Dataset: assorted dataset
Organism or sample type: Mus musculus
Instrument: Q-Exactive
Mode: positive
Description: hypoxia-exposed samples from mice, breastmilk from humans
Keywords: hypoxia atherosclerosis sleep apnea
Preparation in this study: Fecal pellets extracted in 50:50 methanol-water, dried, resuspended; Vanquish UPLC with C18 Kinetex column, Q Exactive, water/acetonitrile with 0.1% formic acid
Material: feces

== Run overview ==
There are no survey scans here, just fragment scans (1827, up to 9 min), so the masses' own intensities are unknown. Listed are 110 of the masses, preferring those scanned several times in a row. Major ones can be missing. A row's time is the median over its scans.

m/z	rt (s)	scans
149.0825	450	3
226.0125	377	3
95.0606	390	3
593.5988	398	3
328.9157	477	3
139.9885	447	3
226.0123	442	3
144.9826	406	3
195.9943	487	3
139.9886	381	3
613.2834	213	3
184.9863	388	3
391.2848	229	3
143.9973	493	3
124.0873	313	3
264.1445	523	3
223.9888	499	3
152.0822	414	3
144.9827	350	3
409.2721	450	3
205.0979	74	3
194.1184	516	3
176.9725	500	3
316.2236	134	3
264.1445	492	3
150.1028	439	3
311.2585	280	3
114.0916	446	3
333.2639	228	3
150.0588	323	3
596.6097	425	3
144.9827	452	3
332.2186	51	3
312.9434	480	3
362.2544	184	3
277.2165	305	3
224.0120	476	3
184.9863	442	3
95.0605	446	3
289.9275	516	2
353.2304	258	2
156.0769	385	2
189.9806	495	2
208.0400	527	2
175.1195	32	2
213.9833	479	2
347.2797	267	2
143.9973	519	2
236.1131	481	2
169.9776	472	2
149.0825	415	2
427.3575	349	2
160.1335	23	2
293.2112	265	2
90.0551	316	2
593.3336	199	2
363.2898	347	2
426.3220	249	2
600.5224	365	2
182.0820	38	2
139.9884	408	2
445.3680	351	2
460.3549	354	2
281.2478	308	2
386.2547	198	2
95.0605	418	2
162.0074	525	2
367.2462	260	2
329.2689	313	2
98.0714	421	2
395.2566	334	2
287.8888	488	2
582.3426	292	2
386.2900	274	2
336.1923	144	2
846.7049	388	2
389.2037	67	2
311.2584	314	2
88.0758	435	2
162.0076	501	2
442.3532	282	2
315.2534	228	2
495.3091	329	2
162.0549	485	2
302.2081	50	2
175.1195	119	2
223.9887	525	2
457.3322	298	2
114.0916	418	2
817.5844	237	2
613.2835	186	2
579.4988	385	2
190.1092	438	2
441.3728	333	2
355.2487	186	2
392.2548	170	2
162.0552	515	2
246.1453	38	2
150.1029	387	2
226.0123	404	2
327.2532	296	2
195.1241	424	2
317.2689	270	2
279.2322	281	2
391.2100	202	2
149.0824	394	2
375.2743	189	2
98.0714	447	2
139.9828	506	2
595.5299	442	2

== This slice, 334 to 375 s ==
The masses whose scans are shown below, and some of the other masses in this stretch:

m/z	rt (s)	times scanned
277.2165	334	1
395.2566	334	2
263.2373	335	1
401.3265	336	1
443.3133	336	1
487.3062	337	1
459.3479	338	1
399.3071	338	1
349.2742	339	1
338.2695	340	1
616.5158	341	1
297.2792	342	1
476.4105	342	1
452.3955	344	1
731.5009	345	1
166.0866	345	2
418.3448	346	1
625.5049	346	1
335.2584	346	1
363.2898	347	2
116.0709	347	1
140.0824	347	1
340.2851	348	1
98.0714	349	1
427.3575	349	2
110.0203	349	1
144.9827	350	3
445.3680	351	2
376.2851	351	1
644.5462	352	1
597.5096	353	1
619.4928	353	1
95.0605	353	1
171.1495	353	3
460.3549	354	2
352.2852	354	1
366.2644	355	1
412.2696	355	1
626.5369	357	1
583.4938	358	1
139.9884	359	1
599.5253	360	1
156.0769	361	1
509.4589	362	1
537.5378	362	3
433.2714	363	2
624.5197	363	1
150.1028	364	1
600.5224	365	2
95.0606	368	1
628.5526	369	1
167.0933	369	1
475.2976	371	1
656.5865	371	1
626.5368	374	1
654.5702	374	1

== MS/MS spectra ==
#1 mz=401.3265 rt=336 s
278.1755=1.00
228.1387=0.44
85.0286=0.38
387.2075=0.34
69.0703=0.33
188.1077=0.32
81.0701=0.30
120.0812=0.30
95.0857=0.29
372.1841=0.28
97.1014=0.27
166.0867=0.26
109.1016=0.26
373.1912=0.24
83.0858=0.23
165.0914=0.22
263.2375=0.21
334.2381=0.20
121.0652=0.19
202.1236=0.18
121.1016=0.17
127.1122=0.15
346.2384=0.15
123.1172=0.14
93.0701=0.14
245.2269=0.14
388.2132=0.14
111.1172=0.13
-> Low-mass fragments fit 127.1122 C8H15O+, 123.1172 C9H15+, 121.0652 C8H9O+, 120.0812 C8H10N+, 111.1172 C8H15+, 109.1016 C8H13+, 97.1014 C7H13+, 95.0857 C7H11+, 93.0701 C7H9+, 85.0286 C4H5O2+, 83.0858 C6H11+, 81.0701 C6H9+, 69.0703 C5H9+. Often a marker: 120.0812 (phenylalanine immonium); isomers are possible. No confident formula. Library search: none.

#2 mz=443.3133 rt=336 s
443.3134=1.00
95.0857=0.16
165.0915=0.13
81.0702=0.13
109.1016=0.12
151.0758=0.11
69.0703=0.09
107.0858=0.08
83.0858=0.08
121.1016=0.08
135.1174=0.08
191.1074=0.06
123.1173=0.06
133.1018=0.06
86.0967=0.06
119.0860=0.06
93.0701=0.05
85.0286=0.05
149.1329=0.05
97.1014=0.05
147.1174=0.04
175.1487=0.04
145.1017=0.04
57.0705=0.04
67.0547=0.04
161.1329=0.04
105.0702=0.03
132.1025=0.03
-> Low-mass fragments fit 161.1329 C12H17+, 149.1329 C11H17+, 147.1174 C11H15+, 145.1017 C11H13+, 133.1018 C10H13+, 132.1025 C6H14NO2+, 123.1173 C9H15+, 119.0860 C9H11+, 109.1016 C8H13+, 107.0858 C8H11+, 105.0702 C8H9+, 97.1014 C7H13+, 95.0857 C7H11+, 93.0701 C7H9+, 86.0967 C5H12N+, 85.0286 C4H5O2+, 83.0858 C6H11+, 81.0702 C6H9+, 69.0703 C5H9+, 67.0547 C5H7+, 57.0705 C4H9+. Often a marker: 86.0967 (leucine or isoleucine immonium); isomers are possible. Candidate ion formulas, none certain: C23H43N2O6+ 0.23. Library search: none.

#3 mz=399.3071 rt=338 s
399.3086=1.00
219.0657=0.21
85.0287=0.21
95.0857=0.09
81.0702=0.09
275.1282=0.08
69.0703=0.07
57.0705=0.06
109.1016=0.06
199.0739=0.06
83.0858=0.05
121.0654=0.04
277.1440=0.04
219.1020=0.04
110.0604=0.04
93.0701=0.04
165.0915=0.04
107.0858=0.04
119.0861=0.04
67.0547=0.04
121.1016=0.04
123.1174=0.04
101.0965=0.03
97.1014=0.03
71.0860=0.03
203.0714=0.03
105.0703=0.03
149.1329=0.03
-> Low-mass fragments fit 149.1329 C11H17+, 123.1174 C9H15+, 121.0654 C8H9O+, 119.0861 C9H11+, 110.0604 C6H8NO+, 109.1016 C8H13+, 107.0858 C8H11+, 105.0703 C8H9+, 101.0965 C6H13O+, 97.1014 C7H13+, 95.0857 C7H11+, 93.0701 C7H9+, 85.0287 C4H5O2+, 83.0858 C6H11+, 81.0702 C6H9+, 71.0860 C5H11+, 69.0703 C5H9+, 67.0547 C5H7+, 57.0705 C4H9+. No confident formula. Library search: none.

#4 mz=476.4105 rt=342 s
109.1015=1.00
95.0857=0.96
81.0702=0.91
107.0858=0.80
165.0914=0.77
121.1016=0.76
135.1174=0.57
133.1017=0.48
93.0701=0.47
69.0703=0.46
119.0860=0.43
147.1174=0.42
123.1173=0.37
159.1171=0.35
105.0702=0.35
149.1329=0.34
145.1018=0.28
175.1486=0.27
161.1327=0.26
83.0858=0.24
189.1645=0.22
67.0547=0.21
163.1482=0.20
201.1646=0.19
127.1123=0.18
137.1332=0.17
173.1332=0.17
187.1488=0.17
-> Likely formula C30H50O3 ([M+NH4]+, ion C30H54NO3+). Class: Prenol lipids.
Peaks: 201.1646 = C15H21+; 189.1645 = C14H21+; 187.1488 = C14H19+; 175.1486 = C13H19+; 173.1332 = C13H17+; 165.0914 = C10H13O2+; 163.1482 = C12H19+; 161.1327 = C12H17+; 159.1171 = C12H15+; 149.1329 = C11H17+; 147.1174 = C11H15+; 145.1018 = C11H13+; 137.1332 = C10H17+; 133.1017 = C10H13+; 127.1123 = C8H15O+; 123.1173 = C9H15+; 119.0860 = C9H11+; 109.1015 = C8H13+; 107.0858 = C8H11+; 105.0702 = C8H9+; 95.0857 = C7H11+; 93.0701 = C7H9+; 83.0858 = C6H11+; 81.0702 = C6H9+; 69.0703 = C5H9+; 67.0547 = C5H7+

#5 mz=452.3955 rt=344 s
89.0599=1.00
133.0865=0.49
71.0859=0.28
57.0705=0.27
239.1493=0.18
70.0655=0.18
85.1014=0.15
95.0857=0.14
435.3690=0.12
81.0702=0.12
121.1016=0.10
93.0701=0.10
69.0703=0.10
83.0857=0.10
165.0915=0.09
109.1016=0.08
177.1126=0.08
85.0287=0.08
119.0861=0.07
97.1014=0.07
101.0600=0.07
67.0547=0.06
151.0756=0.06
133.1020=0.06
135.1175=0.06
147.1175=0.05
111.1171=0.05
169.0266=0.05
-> Likely formula C24H50O6 ([M+NH4]+, ion C24H54NO6+). Class: Organooxygen compounds.
Peaks: 435.3690 = C24H51O6+ loss of NH3; 239.1493 = C10H23O6+; 165.0915 = C10H13O2+; 151.0756 = C9H11O2+; 147.1175 = C11H15+; 133.1020 = C10H13+; 119.0861 = C9H11+; 111.1171 = C8H15+; 109.1016 = C8H13+; 101.0600 = C5H9O2+; 97.1014 = C7H13+; 95.0857 = C7H11+; 93.0701 = C7H9+; 85.1014 = C6H13+; 85.0287 = C4H5O2+; 83.0857 = C6H11+; 81.0702 = C6H9+; 71.0859 = C5H11+; 69.0703 = C5H9+; 67.0547 = C5H7+; 57.0705 = C4H9+
Ranked candidates for C24H50O6 [M+NH4]+: 0.54 CCCCCCCCCCCCCCOCCOCCOCCOCCOCCO; 0.46 something else

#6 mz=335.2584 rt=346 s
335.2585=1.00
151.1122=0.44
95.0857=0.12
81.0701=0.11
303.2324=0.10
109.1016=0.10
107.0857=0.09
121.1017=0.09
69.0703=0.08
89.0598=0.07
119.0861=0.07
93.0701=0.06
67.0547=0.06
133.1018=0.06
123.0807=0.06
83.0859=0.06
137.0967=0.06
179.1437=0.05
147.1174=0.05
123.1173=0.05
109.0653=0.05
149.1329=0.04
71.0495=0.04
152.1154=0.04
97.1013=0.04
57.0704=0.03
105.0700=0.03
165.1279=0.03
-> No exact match. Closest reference: FA 18:4 ([M+H]+ 277.2162), shifted by +58.0419 (+C3H6O). So [M+H]+ of C21H34O3. Treat the relationship as a lead only.
Peaks: 335.2585 = precursor; 179.1437 = C12H19O+; 165.1279 = C11H17O+; 151.1122 = C10H15O+; 149.1329 = C11H17+; 147.1174 = C11H15+; 137.0967 = C9H13O+; 133.1018 = C10H13+; 123.1173 = C9H15+; 123.0807 = C8H11O+; 119.0861 = C9H11+; 109.1016 = C8H13+; 109.0653 = C7H9O+; 107.0857 = C8H11+; 105.0700 = C8H9+; 95.0857 = C7H11+; 93.0701 = C7H9+; 83.0859 = C6H11+; 81.0701 = C6H9+; 69.0703 = C5H9+; 67.0547 = C5H7+; 57.0704 = C4H9+

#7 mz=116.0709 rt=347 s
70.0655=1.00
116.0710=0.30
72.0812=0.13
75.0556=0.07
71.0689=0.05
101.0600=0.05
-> [M+H]+ of C5H9NO2; best candidate, uncertain: Proline, O=C(O)C1CCCN1.
Peaks: 116.0710 = precursor; 72.0812 = C4H10N+ loss of CO2; 70.0655 = C4H8N+ loss of CH2O2
Ranked candidates for C5H9NO2 [M+H]+: 0.62 Proline, O=C(O)C1CCCN1; 0.05 2-(prop-1-enylamino)acetic acid, CC=CNCC(=O)O; 0.33 something else

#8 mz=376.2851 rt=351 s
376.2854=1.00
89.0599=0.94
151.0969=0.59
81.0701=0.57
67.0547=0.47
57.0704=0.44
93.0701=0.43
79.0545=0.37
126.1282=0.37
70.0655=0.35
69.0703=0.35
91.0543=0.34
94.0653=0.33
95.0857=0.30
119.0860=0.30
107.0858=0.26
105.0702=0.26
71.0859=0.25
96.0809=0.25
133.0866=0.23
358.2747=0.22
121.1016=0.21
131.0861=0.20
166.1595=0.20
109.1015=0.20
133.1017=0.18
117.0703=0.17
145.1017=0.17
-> The ion is C23H38NO3+.
Peaks: 376.2854 = precursor; 358.2747 = C23H36NO2+ loss of H2O; 166.1595 = C11H20N+; 145.1017 = C11H13+; 133.1017 = C10H13+; 131.0861 = C10H11+; 126.1282 = C8H16N+; 119.0860 = C9H11+; 117.0703 = C9H9+; 109.1015 = C8H13+; 107.0858 = C8H11+; 105.0702 = C8H9+; 96.0809 = C6H10N+; 95.0857 = C7H11+; 94.0653 = C6H8N+; 93.0701 = C7H9+; 91.0543 = C7H7+; 81.0701 = C6H9+; 79.0545 = C6H7+; 71.0859 = C5H11+; 70.0655 = C4H8N+; 69.0703 = C5H9+; 67.0547 = C5H7+; 57.0704 = C4H9+

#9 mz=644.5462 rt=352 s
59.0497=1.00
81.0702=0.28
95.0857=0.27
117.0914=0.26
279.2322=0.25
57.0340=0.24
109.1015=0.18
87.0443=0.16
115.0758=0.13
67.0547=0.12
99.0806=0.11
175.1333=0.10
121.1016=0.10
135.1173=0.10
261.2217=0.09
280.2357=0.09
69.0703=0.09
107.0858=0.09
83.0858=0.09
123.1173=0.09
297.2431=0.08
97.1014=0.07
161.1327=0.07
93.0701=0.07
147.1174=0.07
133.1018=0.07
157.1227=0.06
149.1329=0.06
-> The ion is C37H74NO7+. Another ion of the same compound would help confirm this.
Peaks: 297.2431 = C18H33O3+; 279.2322 = C18H31O2+; 261.2217 = C18H29O+; 175.1333 = C9H19O3+; 161.1327 = C12H17+; 157.1227 = C9H17O2+; 149.1329 = C11H17+; 147.1174 = C11H15+; 133.1018 = C10H13+; 123.1173 = C9H15+; 117.0914 = C6H13O2+; 115.0758 = C6H11O2+; 109.1015 = C8H13+; 107.0858 = C8H11+; 99.0806 = C6H11O+; 97.1014 = C7H13+; 95.0857 = C7H11+; 93.0701 = C7H9+; 87.0443 = C4H7O2+; 83.0858 = C6H11+; 81.0702 = C6H9+; 69.0703 = C5H9+; 67.0547 = C5H7+; 59.0497 = C3H7O+; 57.0340 = C3H5O+

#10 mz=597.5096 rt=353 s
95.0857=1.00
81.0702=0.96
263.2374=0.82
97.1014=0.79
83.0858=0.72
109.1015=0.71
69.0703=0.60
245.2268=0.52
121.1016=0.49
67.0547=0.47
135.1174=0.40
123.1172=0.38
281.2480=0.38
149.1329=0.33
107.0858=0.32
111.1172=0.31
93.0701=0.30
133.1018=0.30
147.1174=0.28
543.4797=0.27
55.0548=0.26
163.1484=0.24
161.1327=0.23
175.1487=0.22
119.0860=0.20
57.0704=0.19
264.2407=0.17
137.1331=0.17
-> The ion is C36H69O6+.
Peaks: 543.4797 = C36H63O3+ loss of 3 H2O; 281.2480 = C18H33O2+; 263.2374 = C18H31O+; 245.2268 = C18H29+; 175.1487 = C13H19+; 163.1484 = C12H19+; 161.1327 = C12H17+; 149.1329 = C11H17+; 147.1174 = C11H15+; 137.1331 = C10H17+; 133.1018 = C10H13+; 123.1172 = C9H15+; 119.0860 = C9H11+; 111.1172 = C8H15+; 109.1015 = C8H13+; 107.0858 = C8H11+; 97.1014 = C7H13+; 95.0857 = C7H11+; 93.0701 = C7H9+; 83.0858 = C6H11+; 81.0702 = C6H9+; 69.0703 = C5H9+; 67.0547 = C5H7+; 57.0704 = C4H9+; 55.0548 = C4H7+

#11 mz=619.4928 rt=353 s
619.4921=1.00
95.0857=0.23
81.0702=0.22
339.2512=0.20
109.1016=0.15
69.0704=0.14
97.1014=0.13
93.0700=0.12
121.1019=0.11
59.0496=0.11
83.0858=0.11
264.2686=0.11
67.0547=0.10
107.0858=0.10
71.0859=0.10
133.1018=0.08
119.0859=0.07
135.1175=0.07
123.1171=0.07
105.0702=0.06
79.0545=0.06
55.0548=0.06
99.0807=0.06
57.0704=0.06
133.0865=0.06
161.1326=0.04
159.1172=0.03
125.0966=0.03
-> The ion is C36H68NaO6+. Another ion of the same compound would help confirm this.
Peaks: 619.4921 = precursor; 339.2512 = C18H36NaO4+; 161.1326 = C12H17+; 159.1172 = C12H15+; 133.1018 = C10H13+; 125.0966 = C8H13O+; 123.1171 = C9H15+; 119.0859 = C9H11+; 109.1016 = C8H13+; 107.0858 = C8H11+; 105.0702 = C8H9+; 99.0807 = C6H11O+; 97.1014 = C7H13+; 95.0857 = C7H11+; 93.0700 = C7H9+; 83.0858 = C6H11+; 81.0702 = C6H9+; 79.0545 = C6H7+; 71.0859 = C5H11+; 69.0704 = C5H9+; 67.0547 = C5H7+; 59.0496 = C3H7O+; 57.0704 = C4H9+; 55.0548 = C4H7+

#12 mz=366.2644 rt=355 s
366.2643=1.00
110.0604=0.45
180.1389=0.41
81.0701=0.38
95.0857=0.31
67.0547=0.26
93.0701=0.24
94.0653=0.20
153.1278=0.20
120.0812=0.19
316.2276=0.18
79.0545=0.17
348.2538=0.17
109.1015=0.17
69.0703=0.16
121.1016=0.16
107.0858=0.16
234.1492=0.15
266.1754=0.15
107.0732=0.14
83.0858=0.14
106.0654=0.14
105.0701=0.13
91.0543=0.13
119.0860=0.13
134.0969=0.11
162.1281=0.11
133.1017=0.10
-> The ion is C21H36NO4+.
Peaks: 366.2643 = precursor; 348.2538 = C21H34NO3+ loss of H2O; 316.2276 = C20H30NO2+; 266.1754 = C15H24NO3+; 234.1492 = C14H20NO2+; 180.1389 = C11H18NO+; 162.1281 = C11H16N+; 153.1278 = C10H17O+; 134.0969 = C9H12N+; 133.1017 = C10H13+; 120.0812 = C8H10N+; 119.0860 = C9H11+; 110.0604 = C6H8NO+; 109.1015 = C8H13+; 107.0858 = C8H11+; 107.0732 = C7H9N+•; 106.0654 = C7H8N+; 105.0701 = C8H9+; 95.0857 = C7H11+; 94.0653 = C6H8N+; 93.0701 = C7H9+; 91.0543 = C7H7+; 83.0858 = C6H11+; 81.0701 = C6H9+; 79.0545 = C6H7+; 69.0703 = C5H9+; 67.0547 = C5H7+

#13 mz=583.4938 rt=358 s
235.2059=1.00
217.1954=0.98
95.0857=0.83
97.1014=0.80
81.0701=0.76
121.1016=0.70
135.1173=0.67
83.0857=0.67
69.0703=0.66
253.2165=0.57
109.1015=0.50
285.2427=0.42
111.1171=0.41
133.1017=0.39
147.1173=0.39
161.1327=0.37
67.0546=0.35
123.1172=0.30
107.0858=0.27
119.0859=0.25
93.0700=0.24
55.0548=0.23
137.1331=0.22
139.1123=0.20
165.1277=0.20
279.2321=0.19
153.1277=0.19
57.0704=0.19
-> The ion is C35H67O6+. Another ion of the same compound would help confirm this.
Peaks: 285.2427 = C17H33O3+; 279.2321 = C18H31O2+; 253.2165 = C16H29O2+; 235.2059 = C16H27O+; 217.1954 = C16H25+; 165.1277 = C11H17O+; 161.1327 = C12H17+; 153.1277 = C10H17O+; 147.1173 = C11H15+; 139.1123 = C9H15O+; 137.1331 = C10H17+; 133.1017 = C10H13+; 123.1172 = C9H15+; 119.0859 = C9H11+; 111.1171 = C8H15+; 109.1015 = C8H13+; 107.0858 = C8H11+; 97.1014 = C7H13+; 95.0857 = C7H11+; 93.0700 = C7H9+; 83.0857 = C6H11+; 81.0701 = C6H9+; 69.0703 = C5H9+; 67.0546 = C5H7+; 57.0704 = C4H9+; 55.0548 = C4H7+

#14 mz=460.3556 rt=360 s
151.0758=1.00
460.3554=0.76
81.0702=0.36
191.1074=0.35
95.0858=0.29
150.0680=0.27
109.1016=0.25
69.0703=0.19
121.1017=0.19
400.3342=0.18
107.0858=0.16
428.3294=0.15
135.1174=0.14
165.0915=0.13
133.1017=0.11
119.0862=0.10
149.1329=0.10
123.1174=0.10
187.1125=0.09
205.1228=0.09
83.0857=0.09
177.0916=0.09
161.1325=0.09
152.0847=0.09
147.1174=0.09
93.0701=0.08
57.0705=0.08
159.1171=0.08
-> Losses from the precursor: CH4O to 428.3294, C2H4O2 to 400.3342. Candidate ion formulas, none certain: C25H51NO4P+ 0.83. Top candidate: [M+H]+ of C25H50NO4P. Under C25H51NO4P+: assigned product ions: 428.3294 C24H47NO3P+, 187.1125 C13H15O+, 161.1325 C12H17+, 159.1171 C12H15+, 149.1329 C11H17+, 147.1174 C11H15+, 133.1017 C10H13+, 123.1174 C9H15+, 119.0862 C9H11+, 109.1016 C8H13+, 107.0858 C8H11+, 95.0858 C7H11+, 93.0701 C7H9+, 83.0857 C6H11+, 81.0702 C6H9+, 69.0703 C5H9+, 57.0705 C4H9+. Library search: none.

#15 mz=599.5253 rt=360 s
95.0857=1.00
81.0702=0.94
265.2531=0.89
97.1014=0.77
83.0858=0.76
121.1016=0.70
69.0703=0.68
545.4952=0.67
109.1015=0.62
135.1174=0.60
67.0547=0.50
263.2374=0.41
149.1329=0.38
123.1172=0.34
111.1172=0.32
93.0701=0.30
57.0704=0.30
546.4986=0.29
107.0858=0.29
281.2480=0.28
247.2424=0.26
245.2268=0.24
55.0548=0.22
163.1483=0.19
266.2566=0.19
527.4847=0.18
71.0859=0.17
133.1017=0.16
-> Ion C36H71O6+; neutral C36H70O6, RDBE 2; structure open.
Peaks: 545.4952 = C36H65O3+ loss of 3 H2O; 527.4847 = C36H63O2+; 281.2480 = C18H33O2+; 265.2531 = C18H33O+; 263.2374 = C18H31O+; 247.2424 = C18H31+; 245.2268 = C18H29+; 163.1483 = C12H19+; 149.1329 = C11H17+; 133.1017 = C10H13+; 123.1172 = C9H15+; 111.1172 = C8H15+; 109.1015 = C8H13+; 107.0858 = C8H11+; 97.1014 = C7H13+; 95.0857 = C7H11+; 93.0701 = C7H9+; 83.0858 = C6H11+; 81.0702 = C6H9+; 71.0859 = C5H11+; 69.0703 = C5H9+; 67.0547 = C5H7+; 57.0704 = C4H9+; 55.0548 = C4H7+

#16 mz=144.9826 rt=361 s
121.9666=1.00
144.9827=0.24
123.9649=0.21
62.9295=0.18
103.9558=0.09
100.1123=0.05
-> Reads as inorganic or metal-containing ion.

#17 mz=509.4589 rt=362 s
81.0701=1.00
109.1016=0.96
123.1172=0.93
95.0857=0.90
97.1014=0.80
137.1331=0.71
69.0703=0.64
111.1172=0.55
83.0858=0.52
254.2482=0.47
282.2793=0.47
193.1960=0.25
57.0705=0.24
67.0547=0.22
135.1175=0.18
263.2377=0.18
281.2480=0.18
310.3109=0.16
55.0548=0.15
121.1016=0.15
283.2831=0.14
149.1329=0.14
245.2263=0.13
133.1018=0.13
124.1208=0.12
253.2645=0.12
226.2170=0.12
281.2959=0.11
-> Low-mass fragments fit 149.1329 C11H17+, 137.1331 C10H17+, 133.1018 C10H13+, 123.1172 C9H15+, 111.1172 C8H15+, 109.1016 C8H13+, 97.1014 C7H13+, 95.0857 C7H11+, 83.0858 C6H11+, 81.0701 C6H9+, 69.0703 C5H9+, 67.0547 C5H7+, 57.0705 C4H9+, 55.0548 C4H7+. Candidate ion formulas, none certain: C32H61O4+ 0.20. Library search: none.

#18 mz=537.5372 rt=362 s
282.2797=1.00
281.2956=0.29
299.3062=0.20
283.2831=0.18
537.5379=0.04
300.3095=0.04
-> Tentatively N-[2-(hexadecanoylamino)ethyl]hexadecanamide, CCCCCCCCCCCCCCCC(=O)NCCNC(=O)CCCCCCCCCCCCCCC or a related isomer (C34H68N2O2, [M+H]+). Class: Fatty Acyls.
Peaks: 537.5379 = precursor; 299.3062 = C18H39N2O+; 282.2797 = C18H36NO+; 281.2956 = C18H37N2+

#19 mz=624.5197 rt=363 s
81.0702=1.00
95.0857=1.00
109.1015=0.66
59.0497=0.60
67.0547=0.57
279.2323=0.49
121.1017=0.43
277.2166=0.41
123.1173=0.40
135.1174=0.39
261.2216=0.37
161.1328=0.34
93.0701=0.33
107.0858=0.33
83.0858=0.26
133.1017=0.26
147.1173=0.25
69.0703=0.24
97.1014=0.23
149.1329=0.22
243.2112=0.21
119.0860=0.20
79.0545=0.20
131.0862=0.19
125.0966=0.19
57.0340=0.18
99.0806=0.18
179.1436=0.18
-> Likely formula C37H66O6 ([M+NH4]+, ion C37H70NO6+).
Peaks: 279.2323 = C18H31O2+; 277.2166 = C18H29O2+; 261.2216 = C18H29O+; 243.2112 = C18H27+; 179.1436 = C12H19O+; 161.1328 = C12H17+; 149.1329 = C11H17+; 147.1173 = C11H15+; 133.1017 = C10H13+; 131.0862 = C10H11+; 125.0966 = C8H13O+; 123.1173 = C9H15+; 119.0860 = C9H11+; 109.1015 = C8H13+; 107.0858 = C8H11+; 99.0806 = C6H11O+; 97.1014 = C7H13+; 95.0857 = C7H11+; 93.0701 = C7H9+; 83.0858 = C6H11+; 81.0702 = C6H9+; 79.0545 = C6H7+; 69.0703 = C5H9+; 67.0547 = C5H7+; 59.0497 = C3H7O+; 57.0340 = C3H5O+

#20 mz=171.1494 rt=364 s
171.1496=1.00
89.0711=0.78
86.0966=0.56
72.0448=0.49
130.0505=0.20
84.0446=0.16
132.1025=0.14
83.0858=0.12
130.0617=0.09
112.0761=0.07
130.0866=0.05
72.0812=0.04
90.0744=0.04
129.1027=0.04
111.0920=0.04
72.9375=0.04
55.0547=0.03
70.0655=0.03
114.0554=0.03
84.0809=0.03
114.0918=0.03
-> Likely formula C9H18N2O ([M+H]+, ion C9H19N2O+).
Peaks: 171.1496 = precursor; 129.1027 = C6H13N2O+ loss of C3H6; 114.0918 = C6H12NO+ loss of C3H7N; 112.0761 = C6H10NO+ loss of C3H9N; 111.0920 = C6H11N2+ loss of C3H8O; 89.0711 = C3H9N2O+ loss of C6H10; 86.0966 = C5H12N+ loss of C4H7NO; 84.0809 = C5H10N+ loss of C4H9NO; 84.0446 = C4H6NO+ loss of C5H13N; 83.0858 = C6H11+ loss of C3H8N2O; 72.0812 = C4H10N+ loss of C5H9NO; 72.0448 = C3H6NO+ loss of C6H13N; 70.0655 = C4H8N+; 55.0547 = C4H7+
Ranked candidates for C9H18N2O [M+H]+: 0.45 3-Cyclohexyl-1,1-dimethylurea, CN(C)C(=O)NC1CCCCC1; 0.55 something else

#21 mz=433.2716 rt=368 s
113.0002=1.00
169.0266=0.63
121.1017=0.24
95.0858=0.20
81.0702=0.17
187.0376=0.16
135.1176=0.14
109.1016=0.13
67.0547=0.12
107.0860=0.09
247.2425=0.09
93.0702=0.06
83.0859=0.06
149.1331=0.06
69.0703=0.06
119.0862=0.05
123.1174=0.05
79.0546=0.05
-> Likely formula C22H41O6P ([M+H]+, ion C22H42O6P+).
Peaks: 247.2425 = C18H31+; 187.0376 = C4H12O6P+; 169.0266 = C4H10O5P+; 149.1331 = C11H17+; 123.1174 = C9H15+; 119.0862 = C9H11+; 113.0002 = CH6O4P+; 109.1016 = C8H13+; 107.0860 = C8H11+; 95.0858 = C7H11+; 93.0702 = C7H9+; 83.0859 = C6H11+; 81.0702 = C6H9+; 79.0546 = C6H7+; 69.0703 = C5H9+; 67.0547 = C5H7+
Ranked candidates: 0.26 CCCCCCCCC=CCCCCCCCC(=O)OCC1COP(=O)(OC)O1 as [M+H]+; 0.09 CCCCCC=CCC=CCCCCCCC=COCC(O)COP(=O)(O)OC as [M+H]+ (in silico); 0.03 CCCCCCCCC=CCCCCCCCC(=O)OCC(O)COP(=O)(O)OC as [M+H-H2O]+; 0.62 something else

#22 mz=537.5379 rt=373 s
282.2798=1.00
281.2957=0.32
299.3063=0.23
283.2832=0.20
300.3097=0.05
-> Tentatively N-[2-(hexadecanoylamino)ethyl]hexadecanamide, CCCCCCCCCCCCCCCC(=O)NCCNC(=O)CCCCCCCCCCCCCCC or a related isomer (C34H68N2O2, [M+H]+). Class: Fatty Acyls.
Peaks: 299.3063 = C18H39N2O+; 282.2798 = C18H36NO+; 281.2957 = C18H37N2+

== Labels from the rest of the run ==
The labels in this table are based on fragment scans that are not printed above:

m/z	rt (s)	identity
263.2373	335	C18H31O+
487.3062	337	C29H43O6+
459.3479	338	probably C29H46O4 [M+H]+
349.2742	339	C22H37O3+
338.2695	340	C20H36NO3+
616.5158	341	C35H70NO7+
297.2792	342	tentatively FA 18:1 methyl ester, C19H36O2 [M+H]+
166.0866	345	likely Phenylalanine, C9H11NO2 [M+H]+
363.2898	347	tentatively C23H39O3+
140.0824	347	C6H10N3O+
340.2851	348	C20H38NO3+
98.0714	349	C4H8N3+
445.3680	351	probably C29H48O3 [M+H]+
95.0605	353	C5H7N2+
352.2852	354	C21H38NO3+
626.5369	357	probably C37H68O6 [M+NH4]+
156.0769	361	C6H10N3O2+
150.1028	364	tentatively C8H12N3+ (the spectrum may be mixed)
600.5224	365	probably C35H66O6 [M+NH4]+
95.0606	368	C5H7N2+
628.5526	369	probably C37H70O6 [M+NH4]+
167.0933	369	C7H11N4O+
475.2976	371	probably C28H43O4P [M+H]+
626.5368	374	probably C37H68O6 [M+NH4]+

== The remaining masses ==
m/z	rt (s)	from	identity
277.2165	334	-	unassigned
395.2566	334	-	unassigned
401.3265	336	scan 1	unassigned
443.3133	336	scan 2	unassigned
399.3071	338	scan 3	unassigned
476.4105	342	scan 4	probably C30H50O3 [M+NH4]+
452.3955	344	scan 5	probably C24H50O6 [M+NH4]+
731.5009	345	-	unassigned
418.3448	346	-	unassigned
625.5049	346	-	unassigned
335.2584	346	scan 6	probably C21H34O3 [M+H]+
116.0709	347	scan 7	tentatively Proline, C5H9NO2 [M+H]+
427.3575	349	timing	probably [M+H-H2O]+ of the molecule that gives 445.3680 (C29H48O3)
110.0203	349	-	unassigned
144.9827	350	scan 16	probably an inorganic or metal-containing ion
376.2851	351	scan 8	C23H38NO3+
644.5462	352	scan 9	probably C37H74NO7+
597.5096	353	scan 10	C36H69O6+
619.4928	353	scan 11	probably C36H68NaO6+
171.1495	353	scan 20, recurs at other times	probably C9H18N2O [M+H]+ (perhaps background, or a peak's tail)
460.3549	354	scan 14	unassigned
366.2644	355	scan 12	C21H36NO4+
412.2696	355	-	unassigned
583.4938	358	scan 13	probably C35H67O6+
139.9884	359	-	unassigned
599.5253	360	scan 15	C36H71O6+
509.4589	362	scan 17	unassigned
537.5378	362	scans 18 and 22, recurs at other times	tentatively N-[2-(hexadecanoylamino)ethyl]hexadecanamide or an isomer, C34H68N2O2 [M+H]+, usually a lab contaminant (perhaps background, or a peak's tail)
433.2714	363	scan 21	probably C22H41O6P [M+H]+
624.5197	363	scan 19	probably C37H66O6 [M+NH4]+
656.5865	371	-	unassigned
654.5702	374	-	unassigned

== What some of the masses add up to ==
- At 351 s, 2 masses probably come from one molecule, C29H48O3: 445.3680 [M+H]+ and 427.3575 [M+H-H2O]+.